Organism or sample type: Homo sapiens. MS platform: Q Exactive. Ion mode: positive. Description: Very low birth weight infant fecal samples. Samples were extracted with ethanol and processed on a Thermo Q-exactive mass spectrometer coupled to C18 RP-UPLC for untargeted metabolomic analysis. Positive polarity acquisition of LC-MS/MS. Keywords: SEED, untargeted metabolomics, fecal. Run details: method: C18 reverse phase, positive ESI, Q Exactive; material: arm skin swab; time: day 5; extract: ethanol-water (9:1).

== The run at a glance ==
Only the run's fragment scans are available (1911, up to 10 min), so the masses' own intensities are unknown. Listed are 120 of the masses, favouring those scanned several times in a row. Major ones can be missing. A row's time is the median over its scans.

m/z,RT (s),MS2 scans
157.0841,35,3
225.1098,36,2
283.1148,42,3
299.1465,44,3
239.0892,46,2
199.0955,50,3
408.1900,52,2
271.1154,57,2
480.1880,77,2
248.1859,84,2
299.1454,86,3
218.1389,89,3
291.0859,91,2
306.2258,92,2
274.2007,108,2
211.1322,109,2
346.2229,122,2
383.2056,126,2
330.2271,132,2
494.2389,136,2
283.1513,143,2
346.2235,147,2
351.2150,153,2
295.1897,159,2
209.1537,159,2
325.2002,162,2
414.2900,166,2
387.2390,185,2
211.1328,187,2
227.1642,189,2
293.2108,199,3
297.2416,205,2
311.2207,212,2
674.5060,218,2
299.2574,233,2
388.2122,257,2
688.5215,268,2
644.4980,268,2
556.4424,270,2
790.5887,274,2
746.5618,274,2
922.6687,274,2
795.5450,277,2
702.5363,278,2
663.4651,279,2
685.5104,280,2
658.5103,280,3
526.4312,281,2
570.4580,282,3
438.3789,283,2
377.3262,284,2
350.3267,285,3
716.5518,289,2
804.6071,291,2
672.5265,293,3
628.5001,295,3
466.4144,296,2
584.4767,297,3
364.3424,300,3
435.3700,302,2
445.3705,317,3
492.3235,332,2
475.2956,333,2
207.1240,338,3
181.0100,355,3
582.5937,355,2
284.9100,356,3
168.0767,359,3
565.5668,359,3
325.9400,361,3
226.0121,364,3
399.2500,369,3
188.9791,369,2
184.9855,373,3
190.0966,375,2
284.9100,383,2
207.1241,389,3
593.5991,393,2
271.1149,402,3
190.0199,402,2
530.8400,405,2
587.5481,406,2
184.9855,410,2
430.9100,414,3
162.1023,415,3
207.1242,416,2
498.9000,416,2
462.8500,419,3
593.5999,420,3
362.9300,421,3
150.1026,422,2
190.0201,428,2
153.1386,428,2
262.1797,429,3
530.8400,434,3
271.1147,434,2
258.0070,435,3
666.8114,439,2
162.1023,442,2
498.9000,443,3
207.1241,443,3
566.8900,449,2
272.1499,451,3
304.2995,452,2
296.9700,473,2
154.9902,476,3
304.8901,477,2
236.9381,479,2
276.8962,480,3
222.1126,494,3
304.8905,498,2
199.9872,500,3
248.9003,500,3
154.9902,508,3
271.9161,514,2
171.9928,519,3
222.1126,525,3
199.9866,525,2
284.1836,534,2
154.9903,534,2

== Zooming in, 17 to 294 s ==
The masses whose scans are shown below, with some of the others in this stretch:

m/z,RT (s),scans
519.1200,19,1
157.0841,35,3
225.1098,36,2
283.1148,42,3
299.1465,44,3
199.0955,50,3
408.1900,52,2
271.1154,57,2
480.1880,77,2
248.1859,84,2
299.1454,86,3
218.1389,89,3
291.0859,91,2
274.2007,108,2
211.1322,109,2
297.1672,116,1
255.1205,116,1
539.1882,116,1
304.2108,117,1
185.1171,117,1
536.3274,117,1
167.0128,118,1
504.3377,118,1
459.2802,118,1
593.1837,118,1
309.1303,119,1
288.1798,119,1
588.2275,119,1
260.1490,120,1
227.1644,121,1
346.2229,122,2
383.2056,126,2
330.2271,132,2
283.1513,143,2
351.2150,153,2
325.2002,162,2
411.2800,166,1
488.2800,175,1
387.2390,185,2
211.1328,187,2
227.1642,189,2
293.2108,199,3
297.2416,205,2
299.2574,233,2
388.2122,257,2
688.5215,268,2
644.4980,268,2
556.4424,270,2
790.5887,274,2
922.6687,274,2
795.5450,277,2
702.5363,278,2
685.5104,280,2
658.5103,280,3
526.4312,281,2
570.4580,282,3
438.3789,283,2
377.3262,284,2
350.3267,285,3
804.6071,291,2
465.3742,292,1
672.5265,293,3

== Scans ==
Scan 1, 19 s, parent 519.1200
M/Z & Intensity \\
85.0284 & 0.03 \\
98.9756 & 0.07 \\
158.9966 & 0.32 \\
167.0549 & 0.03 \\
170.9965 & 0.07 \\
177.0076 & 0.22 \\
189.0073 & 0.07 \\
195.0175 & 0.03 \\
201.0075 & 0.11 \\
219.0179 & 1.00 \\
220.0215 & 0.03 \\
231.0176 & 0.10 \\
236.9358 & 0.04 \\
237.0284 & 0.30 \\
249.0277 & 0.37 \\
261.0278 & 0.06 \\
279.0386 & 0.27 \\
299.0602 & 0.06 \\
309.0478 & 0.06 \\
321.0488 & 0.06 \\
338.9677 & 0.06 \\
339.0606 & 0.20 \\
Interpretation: Candidate ion formulas, none certain: C21H29O11P2+ 0.17. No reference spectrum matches.

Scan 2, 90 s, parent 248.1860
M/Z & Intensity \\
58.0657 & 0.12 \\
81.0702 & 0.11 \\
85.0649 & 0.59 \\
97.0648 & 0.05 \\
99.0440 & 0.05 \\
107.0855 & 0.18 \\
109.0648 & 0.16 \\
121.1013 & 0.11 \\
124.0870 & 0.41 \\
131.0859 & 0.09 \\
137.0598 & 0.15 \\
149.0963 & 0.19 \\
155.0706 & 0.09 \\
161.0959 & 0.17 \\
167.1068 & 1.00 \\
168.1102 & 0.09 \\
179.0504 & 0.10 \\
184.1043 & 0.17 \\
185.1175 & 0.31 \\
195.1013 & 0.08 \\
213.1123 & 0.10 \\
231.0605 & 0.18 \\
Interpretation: Ion C12H26NO4+, likely [M+NH4]+ of C12H22O4; structure open.
Annotated peaks:
- m/z 81.0702 C6H9+
- m/z 85.0649 C5H9O+
- m/z 97.0648 C6H9O+
- m/z 99.0440 C5H7O2+
- m/z 107.0855 C8H11+
- m/z 109.0648 C7H9O+
- m/z 121.1013 C9H13+
- m/z 131.0859 C10H11+
- m/z 149.0963 C10H13O+
- m/z 167.1068 C10H15O2+
- m/z 185.1175 C10H17O3+

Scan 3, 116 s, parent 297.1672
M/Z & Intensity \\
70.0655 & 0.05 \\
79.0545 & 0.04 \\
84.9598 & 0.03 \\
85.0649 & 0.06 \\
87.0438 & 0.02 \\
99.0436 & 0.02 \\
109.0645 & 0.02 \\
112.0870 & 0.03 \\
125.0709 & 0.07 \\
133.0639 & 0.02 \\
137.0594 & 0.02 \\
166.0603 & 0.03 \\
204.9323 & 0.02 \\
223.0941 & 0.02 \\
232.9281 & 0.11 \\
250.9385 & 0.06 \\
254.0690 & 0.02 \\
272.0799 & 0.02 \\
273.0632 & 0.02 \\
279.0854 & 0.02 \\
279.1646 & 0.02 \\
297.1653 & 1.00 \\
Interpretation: Small ions: 87.0438 C4H7O2+, 79.0545 C6H7+, 70.0655 C4H8N+. Commonly read as 70.0655 (proline immonium), though other structures fit. No formula scored well. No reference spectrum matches.

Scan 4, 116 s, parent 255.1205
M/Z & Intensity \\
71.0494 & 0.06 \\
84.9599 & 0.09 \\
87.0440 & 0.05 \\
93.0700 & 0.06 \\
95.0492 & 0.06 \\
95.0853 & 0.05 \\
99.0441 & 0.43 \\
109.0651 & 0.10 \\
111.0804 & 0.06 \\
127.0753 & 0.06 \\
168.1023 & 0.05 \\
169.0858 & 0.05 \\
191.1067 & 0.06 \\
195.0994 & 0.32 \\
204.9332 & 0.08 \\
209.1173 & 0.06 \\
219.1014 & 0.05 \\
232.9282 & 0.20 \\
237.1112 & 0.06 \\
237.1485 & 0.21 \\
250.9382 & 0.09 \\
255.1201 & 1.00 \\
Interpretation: Losses from the precursor: H2O to 237.1112, C2H4O2 to 195.0994. Small ions: 95.0853 C7H11+, 93.0700 C7H9+, 87.0440 C4H7O2+, 71.0494 C4H7O+. No formula scored well. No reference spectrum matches.

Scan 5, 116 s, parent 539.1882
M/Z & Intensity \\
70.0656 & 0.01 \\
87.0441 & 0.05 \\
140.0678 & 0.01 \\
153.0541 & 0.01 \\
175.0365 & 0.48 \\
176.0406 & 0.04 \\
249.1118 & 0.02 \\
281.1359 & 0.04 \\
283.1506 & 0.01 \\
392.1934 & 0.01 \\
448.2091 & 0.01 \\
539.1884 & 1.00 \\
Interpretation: Ion C27H32NaO10+, likely [M+Na]+ of C27H32O10; structure open. Another ion of the same compound would help confirm this.
Annotated peaks:
- m/z 87.0441 C4H7O2+
- m/z 175.0365 C8H8NaO3+
- m/z 249.1118 C14H17O4+
- m/z 281.1359 C13H22NaO5+
- m/z 539.1884 C27H32NaO10+ precursor

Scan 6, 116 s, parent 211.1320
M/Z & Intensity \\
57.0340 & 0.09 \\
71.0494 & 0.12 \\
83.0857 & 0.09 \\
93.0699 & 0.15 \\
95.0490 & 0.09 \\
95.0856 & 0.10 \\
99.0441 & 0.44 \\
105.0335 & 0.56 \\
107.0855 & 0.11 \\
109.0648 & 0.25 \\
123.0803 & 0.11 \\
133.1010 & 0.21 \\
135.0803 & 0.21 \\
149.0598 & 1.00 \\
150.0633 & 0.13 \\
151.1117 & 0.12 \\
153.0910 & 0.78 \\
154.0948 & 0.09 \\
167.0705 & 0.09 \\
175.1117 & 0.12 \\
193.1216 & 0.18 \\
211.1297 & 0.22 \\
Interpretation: Ion C12H19O3+, likely [M+H]+ of C12H18O3; structure open.
Annotated peaks:
- m/z 57.0340 C3H5O+
- m/z 71.0494 C4H7O+
- m/z 83.0857 C6H11+
- m/z 93.0699 C7H9+
- m/z 95.0490 C6H7O+
- m/z 95.0856 C7H11+
- m/z 99.0441 C5H7O2+
- m/z 105.0335 C7H5O+
- m/z 107.0855 C8H11+
- m/z 109.0648 C7H9O+
- m/z 123.0803 C8H11O+ (C4H8O2 lost)
- m/z 133.1010 C10H13+ (C2H6O3 lost)
- m/z 135.0803 C9H11O+ (C3H8O2 lost)
- m/z 149.0598 C9H9O2+
- m/z 151.1117 C10H15O+ (C2H4O2 lost)
- m/z 153.0910 C9H13O2+ (C3H6O lost)
- m/z 167.0705 C9H11O3+ (C3H8 lost)
- m/z 175.1117 C12H15O+ (2 H2O lost)
- m/z 193.1216 C12H17O2+ (H2O lost)

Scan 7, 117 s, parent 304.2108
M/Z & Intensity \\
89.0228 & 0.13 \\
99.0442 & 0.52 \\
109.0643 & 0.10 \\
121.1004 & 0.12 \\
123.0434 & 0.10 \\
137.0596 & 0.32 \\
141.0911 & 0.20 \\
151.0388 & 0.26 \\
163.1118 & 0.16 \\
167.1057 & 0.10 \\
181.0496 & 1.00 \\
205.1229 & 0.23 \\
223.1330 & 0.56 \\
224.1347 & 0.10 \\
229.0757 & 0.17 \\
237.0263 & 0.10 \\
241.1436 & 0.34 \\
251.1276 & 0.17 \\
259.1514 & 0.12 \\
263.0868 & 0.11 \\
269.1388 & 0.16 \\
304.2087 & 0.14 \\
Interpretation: Small ions: 89.0228 C3H5O3+. No formula scored well. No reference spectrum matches.

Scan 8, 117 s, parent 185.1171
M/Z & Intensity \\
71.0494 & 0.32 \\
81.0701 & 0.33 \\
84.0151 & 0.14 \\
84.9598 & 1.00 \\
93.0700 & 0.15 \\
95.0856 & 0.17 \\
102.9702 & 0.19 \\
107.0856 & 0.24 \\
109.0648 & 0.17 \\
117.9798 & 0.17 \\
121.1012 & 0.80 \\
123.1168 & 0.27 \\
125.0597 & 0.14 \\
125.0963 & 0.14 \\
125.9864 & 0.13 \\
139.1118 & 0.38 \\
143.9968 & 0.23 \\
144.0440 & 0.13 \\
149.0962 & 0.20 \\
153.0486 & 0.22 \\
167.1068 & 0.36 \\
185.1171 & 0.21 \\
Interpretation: Ion C10H17O3+, likely [M+H]+ of C10H16O3; structure open.
Annotated peaks:
- m/z 71.0494 C4H7O+
- m/z 81.0701 C6H9+
- m/z 93.0700 C7H9+ (C3H8O3 lost)
- m/z 95.0856 C7H11+ (C3H6O3 lost)
- m/z 107.0856 C8H11+ (C2H6O3 lost)
- m/z 109.0648 C7H9O+ (C3H8O2 lost)
- m/z 121.1012 C9H13+ (CH2O2 + H2O lost)
- m/z 123.1168 C9H15+ (CH2O3 lost)
- m/z 125.0597 C7H9O2+ (C3H8O lost)
- m/z 125.0963 C8H13O+ (C2H4O2 lost)
- m/z 139.1118 C9H15O+ (CH2O2 lost)
- m/z 149.0962 C10H13O+ (2 H2O lost)
- m/z 167.1068 C10H15O2+ (H2O lost)
- m/z 185.1171 C10H17O3+ precursor

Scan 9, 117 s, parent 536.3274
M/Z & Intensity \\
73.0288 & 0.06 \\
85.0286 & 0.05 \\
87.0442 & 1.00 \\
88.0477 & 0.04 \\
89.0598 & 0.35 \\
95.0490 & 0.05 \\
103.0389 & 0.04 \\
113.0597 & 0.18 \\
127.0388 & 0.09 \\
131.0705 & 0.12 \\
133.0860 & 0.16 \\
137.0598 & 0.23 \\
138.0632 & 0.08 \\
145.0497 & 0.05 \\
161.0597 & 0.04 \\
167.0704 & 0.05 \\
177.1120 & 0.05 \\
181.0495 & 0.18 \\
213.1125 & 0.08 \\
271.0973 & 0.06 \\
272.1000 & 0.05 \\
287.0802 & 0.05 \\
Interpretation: Ion C22H50NO13+, likely [M+NH4]+ of C22H46O13; structure open.
Annotated peaks:
- m/z 73.0288 C3H5O2+
- m/z 85.0286 C4H5O2+
- m/z 87.0442 C4H7O2+
- m/z 89.0598 C4H9O2+
- m/z 95.0490 C6H7O+
- m/z 103.0389 C4H7O3+
- m/z 113.0597 C6H9O2+
- m/z 127.0388 C6H7O3+
- m/z 131.0705 C6H11O3+
- m/z 133.0860 C6H13O3+
- m/z 137.0598 C8H9O2+
- m/z 145.0497 C6H9O4+
- m/z 161.0597 C10H9O2+
- m/z 167.0704 C9H11O3+
- m/z 177.1120 C8H17O4+
- m/z 181.0495 C9H9O4+
- m/z 213.1125 C11H17O4+
- m/z 271.0973 C16H15O4+

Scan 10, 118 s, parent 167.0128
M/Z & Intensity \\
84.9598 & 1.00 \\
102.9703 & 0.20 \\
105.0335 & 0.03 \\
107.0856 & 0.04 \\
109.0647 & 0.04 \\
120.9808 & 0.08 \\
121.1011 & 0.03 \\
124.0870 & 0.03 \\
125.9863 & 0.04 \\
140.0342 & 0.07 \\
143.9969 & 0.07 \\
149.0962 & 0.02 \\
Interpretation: Likely inorganic or metal-containing ion.

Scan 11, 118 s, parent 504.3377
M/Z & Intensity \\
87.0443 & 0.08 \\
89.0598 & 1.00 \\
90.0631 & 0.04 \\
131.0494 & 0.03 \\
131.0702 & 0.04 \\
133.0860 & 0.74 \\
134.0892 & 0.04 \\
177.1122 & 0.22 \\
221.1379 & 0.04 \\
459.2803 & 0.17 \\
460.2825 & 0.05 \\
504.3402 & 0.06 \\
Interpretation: [M+NH4]+ of C22H46O11; best candidate, uncertain: CCOCCOCCOCCOCCOCCOCCOCCOCCOCCOCCO. Class: Organooxygen compounds.
Ranked candidates for C22H46O11 [M+NH4]+:
- CCOCCOCCOCCOCCOCCOCCOCCOCCOCCOCCO, p=64%
- OCCOCCOCCOCCOCCCCOCCOCCOCCOCCOCCO, p=3%
- not listed, p=33%
Annotated peaks:
- m/z 87.0443 C4H7O2+
- m/z 89.0598 C4H9O2+
- m/z 133.0860 C6H13O3+
- m/z 177.1122 C8H17O4+
- m/z 459.2803 C20H43O11+ (C2H7N lost)
- m/z 504.3402 C22H50NO11+ precursor

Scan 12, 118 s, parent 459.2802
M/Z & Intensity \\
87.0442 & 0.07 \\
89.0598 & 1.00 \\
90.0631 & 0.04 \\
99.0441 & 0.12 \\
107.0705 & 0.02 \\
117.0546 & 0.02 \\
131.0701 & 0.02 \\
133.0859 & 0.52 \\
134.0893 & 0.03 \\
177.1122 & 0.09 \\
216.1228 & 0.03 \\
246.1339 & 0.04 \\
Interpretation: Likely decaethylene glycol, OCCOCCOCCOCCOCCOCCOCCOCCOCCOCCO (C20H42O11, [M+H]+). Class: Organooxygen compounds.
Ranked candidates for C20H42O11 [M+H]+:
- decaethylene glycol, OCCOCCOCCOCCOCCOCCOCCOCCOCCOCCO, p=77%
- not listed, p=23%
Annotated peaks:
- m/z 87.0442 C4H7O2+
- m/z 89.0598 C4H9O2+ from *CCOCCO
- m/z 99.0441 C5H7O2+
- m/z 133.0859 C6H13O3+ from *CCOCCOCCO
- m/z 177.1122 C8H17O4+ from *CCOCCOCCOCCO

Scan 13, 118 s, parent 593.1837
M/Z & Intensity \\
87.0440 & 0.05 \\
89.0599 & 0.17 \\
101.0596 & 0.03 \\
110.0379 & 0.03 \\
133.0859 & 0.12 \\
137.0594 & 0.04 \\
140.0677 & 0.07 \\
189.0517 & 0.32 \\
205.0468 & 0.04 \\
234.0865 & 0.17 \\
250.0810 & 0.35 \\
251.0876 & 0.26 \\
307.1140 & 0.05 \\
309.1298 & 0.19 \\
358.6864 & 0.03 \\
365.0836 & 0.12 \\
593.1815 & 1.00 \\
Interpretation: Ion C26H34NaO14+, likely [M+Na]+ of C26H34O14; structure open.
Ranked candidates for C26H34O14 [M+Na]+:
- COc1cc(C(=O)OCC2OC(Oc3c(OC)cc(CC(O)CO)cc3OC)C(O)C(O)C2O)cc(OC)c1O (in silico), p=13%
- not listed, p=87%
Annotated peaks:
- m/z 87.0440 C4H7O2+
- m/z 89.0599 C4H9O2+
- m/z 101.0596 C5H9O2+
- m/z 133.0859 C6H13O3+
- m/z 137.0594 C8H9O2+
- m/z 189.0517 C9H10NaO3+
- m/z 205.0468 C9H10NaO4+
- m/z 234.0865 C11H15NaO4+•
- m/z 250.0810 C11H15NaO5+•
- m/z 307.1140 C14H20NaO6+
- m/z 309.1298 C14H22NaO6+
- m/z 365.0836 C15H18NaO9+
- m/z 593.1815 C26H34NaO14+ precursor

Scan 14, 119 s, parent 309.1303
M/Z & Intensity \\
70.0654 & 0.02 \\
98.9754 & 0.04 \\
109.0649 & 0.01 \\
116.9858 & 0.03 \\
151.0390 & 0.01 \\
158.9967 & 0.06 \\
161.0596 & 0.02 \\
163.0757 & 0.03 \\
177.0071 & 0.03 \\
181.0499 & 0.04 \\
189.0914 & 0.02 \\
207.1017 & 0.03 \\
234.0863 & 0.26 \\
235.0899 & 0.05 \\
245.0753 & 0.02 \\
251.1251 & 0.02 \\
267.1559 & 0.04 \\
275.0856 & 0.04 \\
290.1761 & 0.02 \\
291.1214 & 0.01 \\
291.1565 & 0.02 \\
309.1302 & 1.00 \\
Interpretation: Tentative composition C14H22NaO6+.
Annotated peaks:
- m/z 161.0596 C10H9O2+
- m/z 163.0757 C10H11O2+
- m/z 181.0499 C9H9O4+
- m/z 189.0914 C12H13O2+
- m/z 207.1017 C12H15O3+
- m/z 234.0863 C11H15NaO4+•
- m/z 251.1251 C12H20NaO4+ (C2H2O2 lost)
- m/z 291.1214 C14H20NaO5+ (H2O lost)
- m/z 309.1302 C14H22NaO6+ precursor

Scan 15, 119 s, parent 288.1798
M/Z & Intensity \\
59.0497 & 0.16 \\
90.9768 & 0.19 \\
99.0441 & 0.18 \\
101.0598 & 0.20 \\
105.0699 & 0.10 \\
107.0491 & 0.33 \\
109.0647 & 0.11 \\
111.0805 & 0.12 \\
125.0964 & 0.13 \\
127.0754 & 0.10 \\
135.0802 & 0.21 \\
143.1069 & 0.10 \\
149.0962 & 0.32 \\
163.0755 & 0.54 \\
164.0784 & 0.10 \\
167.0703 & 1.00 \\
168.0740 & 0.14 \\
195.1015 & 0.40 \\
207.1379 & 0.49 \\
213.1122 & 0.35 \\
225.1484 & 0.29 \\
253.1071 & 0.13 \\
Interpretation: Ion C14H26NO5+, likely [M+NH4]+ of C14H22O5; structure open.
Annotated peaks:
- m/z 59.0497 C3H7O+
- m/z 99.0441 C5H7O2+
- m/z 101.0598 C5H9O2+
- m/z 105.0699 C8H9+
- m/z 107.0491 C7H7O+
- m/z 109.0647 C7H9O+
- m/z 111.0805 C7H11O+
- m/z 125.0964 C8H13O+
- m/z 127.0754 C7H11O2+
- m/z 135.0802 C9H11O+
- m/z 143.1069 C8H15O2+
- m/z 149.0962 C10H13O+
- m/z 195.1015 C11H15O3+
- m/z 207.1379 C13H19O2+
- m/z 213.1122 C11H17O4+ (C3H9NO lost)
- m/z 225.1484 C13H21O3+ (CH5NO2 lost)

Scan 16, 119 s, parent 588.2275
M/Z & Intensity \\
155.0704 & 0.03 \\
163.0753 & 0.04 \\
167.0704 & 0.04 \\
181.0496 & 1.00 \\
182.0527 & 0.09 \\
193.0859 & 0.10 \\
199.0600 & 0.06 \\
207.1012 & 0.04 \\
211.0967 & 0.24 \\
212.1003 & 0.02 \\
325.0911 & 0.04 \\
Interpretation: Appears at about the same time as scan 13, and together they fit one molecule, C26H34O14, as [M+Na]+ there and [M+NH4]+ here. The ion is then C26H38NO14+.
Annotated peaks:
- m/z 163.0753 C10H11O2+
- m/z 167.0704 C9H11O3+
- m/z 181.0496 C9H9O4+
- m/z 193.0859 C11H13O3+
- m/z 199.0600 C9H11O5+
- m/z 211.0967 C11H15O4+
- m/z 325.0911 C15H17O8+

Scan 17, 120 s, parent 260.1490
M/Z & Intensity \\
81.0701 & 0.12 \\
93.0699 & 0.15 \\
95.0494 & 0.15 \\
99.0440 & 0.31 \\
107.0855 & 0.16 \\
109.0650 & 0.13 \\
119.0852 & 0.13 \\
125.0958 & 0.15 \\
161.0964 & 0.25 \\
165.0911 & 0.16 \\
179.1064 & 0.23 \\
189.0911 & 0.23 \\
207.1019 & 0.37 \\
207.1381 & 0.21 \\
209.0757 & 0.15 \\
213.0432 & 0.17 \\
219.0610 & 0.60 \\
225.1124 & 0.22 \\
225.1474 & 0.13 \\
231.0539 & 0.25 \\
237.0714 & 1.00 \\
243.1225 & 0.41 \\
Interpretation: Ion C12H22NO5+, likely [M+NH4]+ of C12H18O5; structure open.
Annotated peaks:
- m/z 81.0701 C6H9+
- m/z 93.0699 C7H9+
- m/z 95.0494 C6H7O+
- m/z 99.0440 C5H7O2+
- m/z 107.0855 C8H11+
- m/z 109.0650 C7H9O+
- m/z 119.0852 C9H11+
- m/z 125.0958 C8H13O+
- m/z 161.0964 C11H13O+
- m/z 165.0911 C10H13O2+
- m/z 179.1064 C11H15O2+
- m/z 189.0911 C12H13O2+
- m/z 207.1019 C12H15O3+ (2 H2O + NH3 lost)
- m/z 225.1124 C12H17O4+ (H2O + NH3 lost)
- m/z 243.1225 C12H19O5+ (NH3 lost)

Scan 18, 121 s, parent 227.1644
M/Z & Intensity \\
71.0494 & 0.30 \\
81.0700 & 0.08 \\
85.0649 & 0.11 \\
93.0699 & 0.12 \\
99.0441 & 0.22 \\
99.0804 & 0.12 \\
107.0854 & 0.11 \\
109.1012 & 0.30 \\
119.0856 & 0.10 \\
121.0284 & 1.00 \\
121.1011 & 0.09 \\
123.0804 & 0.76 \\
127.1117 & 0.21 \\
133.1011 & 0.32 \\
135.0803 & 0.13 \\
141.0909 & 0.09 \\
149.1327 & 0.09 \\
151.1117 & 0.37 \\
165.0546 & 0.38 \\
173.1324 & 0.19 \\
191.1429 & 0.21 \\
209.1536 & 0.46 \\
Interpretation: Ion C13H23O3+, likely [M+H]+ of C13H22O3; structure open.
Annotated peaks:
- m/z 71.0494 C4H7O+
- m/z 81.0700 C6H9+
- m/z 85.0649 C5H9O+
- m/z 93.0699 C7H9+
- m/z 99.0441 C5H7O2+
- m/z 99.0804 C6H11O+
- m/z 107.0854 C8H11+
- m/z 109.1012 C8H13+
- m/z 119.0856 C9H11+
- m/z 121.1011 C9H13+
- m/z 123.0804 C8H11O+
- m/z 127.1117 C8H15O+
- m/z 133.1011 C10H13+
- m/z 141.0909 C8H13O2+ (C5H10O lost)
- m/z 149.1327 C11H17+ (C2H6O3 lost)
- m/z 151.1117 C10H15O+ (C3H8O2 lost)
- m/z 173.1324 C13H17+ (3 H2O lost)
- m/z 191.1429 C13H19O+ (2 H2O lost)
- m/z 209.1536 C13H21O2+ (H2O lost)

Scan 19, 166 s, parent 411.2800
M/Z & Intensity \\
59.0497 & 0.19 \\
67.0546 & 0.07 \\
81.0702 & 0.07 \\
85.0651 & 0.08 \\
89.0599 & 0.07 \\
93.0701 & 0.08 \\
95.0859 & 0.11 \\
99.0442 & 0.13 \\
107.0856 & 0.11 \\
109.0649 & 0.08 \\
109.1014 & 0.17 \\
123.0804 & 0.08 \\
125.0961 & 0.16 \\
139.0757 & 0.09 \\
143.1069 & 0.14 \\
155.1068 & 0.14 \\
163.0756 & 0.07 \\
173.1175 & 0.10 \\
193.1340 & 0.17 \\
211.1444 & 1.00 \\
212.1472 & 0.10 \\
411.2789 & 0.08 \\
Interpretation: Small ions: 143.1069 C8H15O2+, 109.1014 C8H13+, 107.0856 C8H11+, 95.0859 C7H11+, 93.0701 C7H9+, 89.0599 C4H9O2+, 85.0651 C5H9O+, 81.0702 C6H9+, 67.0546 C5H7+, 59.0497 C3H7O+. No formula scored well. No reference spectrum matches.

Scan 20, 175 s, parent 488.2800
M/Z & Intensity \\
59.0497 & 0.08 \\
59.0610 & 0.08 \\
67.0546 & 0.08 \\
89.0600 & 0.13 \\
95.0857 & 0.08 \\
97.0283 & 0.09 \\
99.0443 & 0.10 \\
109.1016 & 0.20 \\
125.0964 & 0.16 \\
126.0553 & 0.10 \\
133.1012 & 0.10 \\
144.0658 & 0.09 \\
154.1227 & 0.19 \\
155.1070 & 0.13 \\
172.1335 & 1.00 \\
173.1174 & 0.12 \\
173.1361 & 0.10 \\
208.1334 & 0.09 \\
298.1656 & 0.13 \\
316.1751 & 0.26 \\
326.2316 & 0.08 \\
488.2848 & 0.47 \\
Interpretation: Small ions: 155.1070 C9H15O2+, 144.0658 C6H10NO3+, 133.1012 C10H13+, 126.0553 C6H8NO2+, 125.0964 C8H13O+, 109.1016 C8H13+, 99.0443 C5H7O2+, 95.0857 C7H11+, 89.0600 C4H9O2+, 67.0546 C5H7+, 59.0610 C2H7N2+, 59.0497 C3H7O+. No formula scored well. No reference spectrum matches.

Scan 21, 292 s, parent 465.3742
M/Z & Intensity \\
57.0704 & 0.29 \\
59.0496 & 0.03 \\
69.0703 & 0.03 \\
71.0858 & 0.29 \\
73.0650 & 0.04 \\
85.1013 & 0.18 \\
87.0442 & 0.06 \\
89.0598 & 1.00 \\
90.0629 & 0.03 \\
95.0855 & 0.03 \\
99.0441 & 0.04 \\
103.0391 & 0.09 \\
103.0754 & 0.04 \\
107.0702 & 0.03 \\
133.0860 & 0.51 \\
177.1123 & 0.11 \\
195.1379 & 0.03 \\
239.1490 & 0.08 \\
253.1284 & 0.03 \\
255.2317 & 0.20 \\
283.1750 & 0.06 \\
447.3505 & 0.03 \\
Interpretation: Small ions: 103.0391 C4H7O3+, 89.0598 C4H9O2+, 87.0442 C4H7O2+, 85.1013 C6H13+, 71.0858 C5H11+, 57.0704 C4H9+. Commonly read as 89.0598 (polyethylene glycol unit), though other structures fit. No formula scored well. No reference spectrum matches.

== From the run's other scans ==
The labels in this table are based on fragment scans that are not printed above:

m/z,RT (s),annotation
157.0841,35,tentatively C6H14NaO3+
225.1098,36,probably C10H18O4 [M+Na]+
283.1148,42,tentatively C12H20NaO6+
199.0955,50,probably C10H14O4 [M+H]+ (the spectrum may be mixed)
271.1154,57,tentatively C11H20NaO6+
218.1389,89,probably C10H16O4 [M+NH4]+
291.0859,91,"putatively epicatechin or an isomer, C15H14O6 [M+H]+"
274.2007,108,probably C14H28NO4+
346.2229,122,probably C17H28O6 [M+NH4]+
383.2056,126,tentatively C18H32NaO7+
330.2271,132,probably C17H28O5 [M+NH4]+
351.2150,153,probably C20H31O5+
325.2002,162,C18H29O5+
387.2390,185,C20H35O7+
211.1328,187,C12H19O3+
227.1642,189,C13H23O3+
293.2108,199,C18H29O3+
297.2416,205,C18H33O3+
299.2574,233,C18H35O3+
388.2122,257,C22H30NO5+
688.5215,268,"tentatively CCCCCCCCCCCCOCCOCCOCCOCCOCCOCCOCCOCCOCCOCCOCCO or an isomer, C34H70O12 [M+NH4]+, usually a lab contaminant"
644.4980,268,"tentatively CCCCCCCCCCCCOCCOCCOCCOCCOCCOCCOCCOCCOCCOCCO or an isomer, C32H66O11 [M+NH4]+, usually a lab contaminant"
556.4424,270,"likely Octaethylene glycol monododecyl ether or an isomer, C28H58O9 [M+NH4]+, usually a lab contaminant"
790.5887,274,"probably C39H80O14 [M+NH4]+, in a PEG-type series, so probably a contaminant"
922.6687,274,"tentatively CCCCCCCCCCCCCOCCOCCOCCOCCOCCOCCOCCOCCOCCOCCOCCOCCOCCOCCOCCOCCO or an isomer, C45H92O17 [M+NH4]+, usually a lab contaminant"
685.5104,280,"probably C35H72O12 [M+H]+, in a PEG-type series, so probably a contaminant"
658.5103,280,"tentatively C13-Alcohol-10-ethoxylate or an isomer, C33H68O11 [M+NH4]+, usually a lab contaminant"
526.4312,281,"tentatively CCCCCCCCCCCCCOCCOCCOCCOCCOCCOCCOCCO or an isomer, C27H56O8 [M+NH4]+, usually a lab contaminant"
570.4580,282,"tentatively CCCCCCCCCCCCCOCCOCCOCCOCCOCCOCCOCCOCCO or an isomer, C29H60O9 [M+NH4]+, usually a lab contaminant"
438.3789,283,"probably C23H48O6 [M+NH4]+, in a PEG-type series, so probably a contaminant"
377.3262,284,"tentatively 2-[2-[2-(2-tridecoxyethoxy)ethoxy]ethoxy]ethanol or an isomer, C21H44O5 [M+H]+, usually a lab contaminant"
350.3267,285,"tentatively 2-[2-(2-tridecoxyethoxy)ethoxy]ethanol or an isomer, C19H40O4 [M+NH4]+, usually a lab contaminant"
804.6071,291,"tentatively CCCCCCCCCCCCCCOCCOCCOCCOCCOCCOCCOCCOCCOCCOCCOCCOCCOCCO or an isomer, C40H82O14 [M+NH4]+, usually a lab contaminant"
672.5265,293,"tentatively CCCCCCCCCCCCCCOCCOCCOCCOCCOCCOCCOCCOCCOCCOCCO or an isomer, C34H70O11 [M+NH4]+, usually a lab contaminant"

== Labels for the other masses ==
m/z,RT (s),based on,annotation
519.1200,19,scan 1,unlabelled
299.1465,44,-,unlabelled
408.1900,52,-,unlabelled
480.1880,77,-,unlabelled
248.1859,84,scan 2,probably C12H22O4 [M+NH4]+
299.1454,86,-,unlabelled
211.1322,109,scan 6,probably C12H18O3 [M+H]+
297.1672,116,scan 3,unlabelled
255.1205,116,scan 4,unlabelled
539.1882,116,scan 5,probably C27H32O10 [M+Na]+
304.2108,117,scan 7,unlabelled
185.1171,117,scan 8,probably C10H16O3 [M+H]+
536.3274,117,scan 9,probably C22H46O13 [M+NH4]+
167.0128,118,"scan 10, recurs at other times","probably an inorganic or metal-containing ion (perhaps background, or a peak's tail)"
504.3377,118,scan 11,"tentatively CCOCCOCCOCCOCCOCCOCCOCCOCCOCCOCCO, C22H46O11 [M+NH4]+, usually a lab contaminant"
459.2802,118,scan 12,"likely decaethylene glycol, C20H42O11 [M+H]+, usually a lab contaminant"
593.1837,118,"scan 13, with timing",probably [M+Na]+ of the molecule that gives 588.2275 (C26H34O14)
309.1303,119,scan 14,tentatively C14H22NaO6+
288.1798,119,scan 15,probably C14H22O5 [M+NH4]+
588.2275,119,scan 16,probably C26H34O14 [M+NH4]+
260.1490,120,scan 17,probably C12H18O5 [M+NH4]+
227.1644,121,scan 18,probably C13H22O3 [M+H]+
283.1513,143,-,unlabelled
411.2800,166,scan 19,unlabelled
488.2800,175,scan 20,unlabelled
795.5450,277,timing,"probably [M+Na]+ of the molecule that gives 790.5887 (C39H80O14), in a PEG-type series, so probably a contaminant"
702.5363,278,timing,"probably [M+NH4]+ of the molecule that gives 685.5104 (C35H72O12), in a PEG-type series, so probably a contaminant"
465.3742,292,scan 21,unlabelled

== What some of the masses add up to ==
- At 119 s, 2 masses probably come from one molecule, C26H34O14: 588.2275 [M+NH4]+ and 593.1837 [M+Na]+.
- At 274 s, 2 masses probably come from one molecule, C39H80O14, in a PEG-type series, so probably a contaminant: 790.5887 [M+NH4]+ and 795.5450 [M+Na]+.
- At 280 s, 2 masses probably come from one molecule, C35H72O12, in a PEG-type series, so probably a contaminant: 685.5104 [M+H]+ and 702.5363 [M+NH4]+.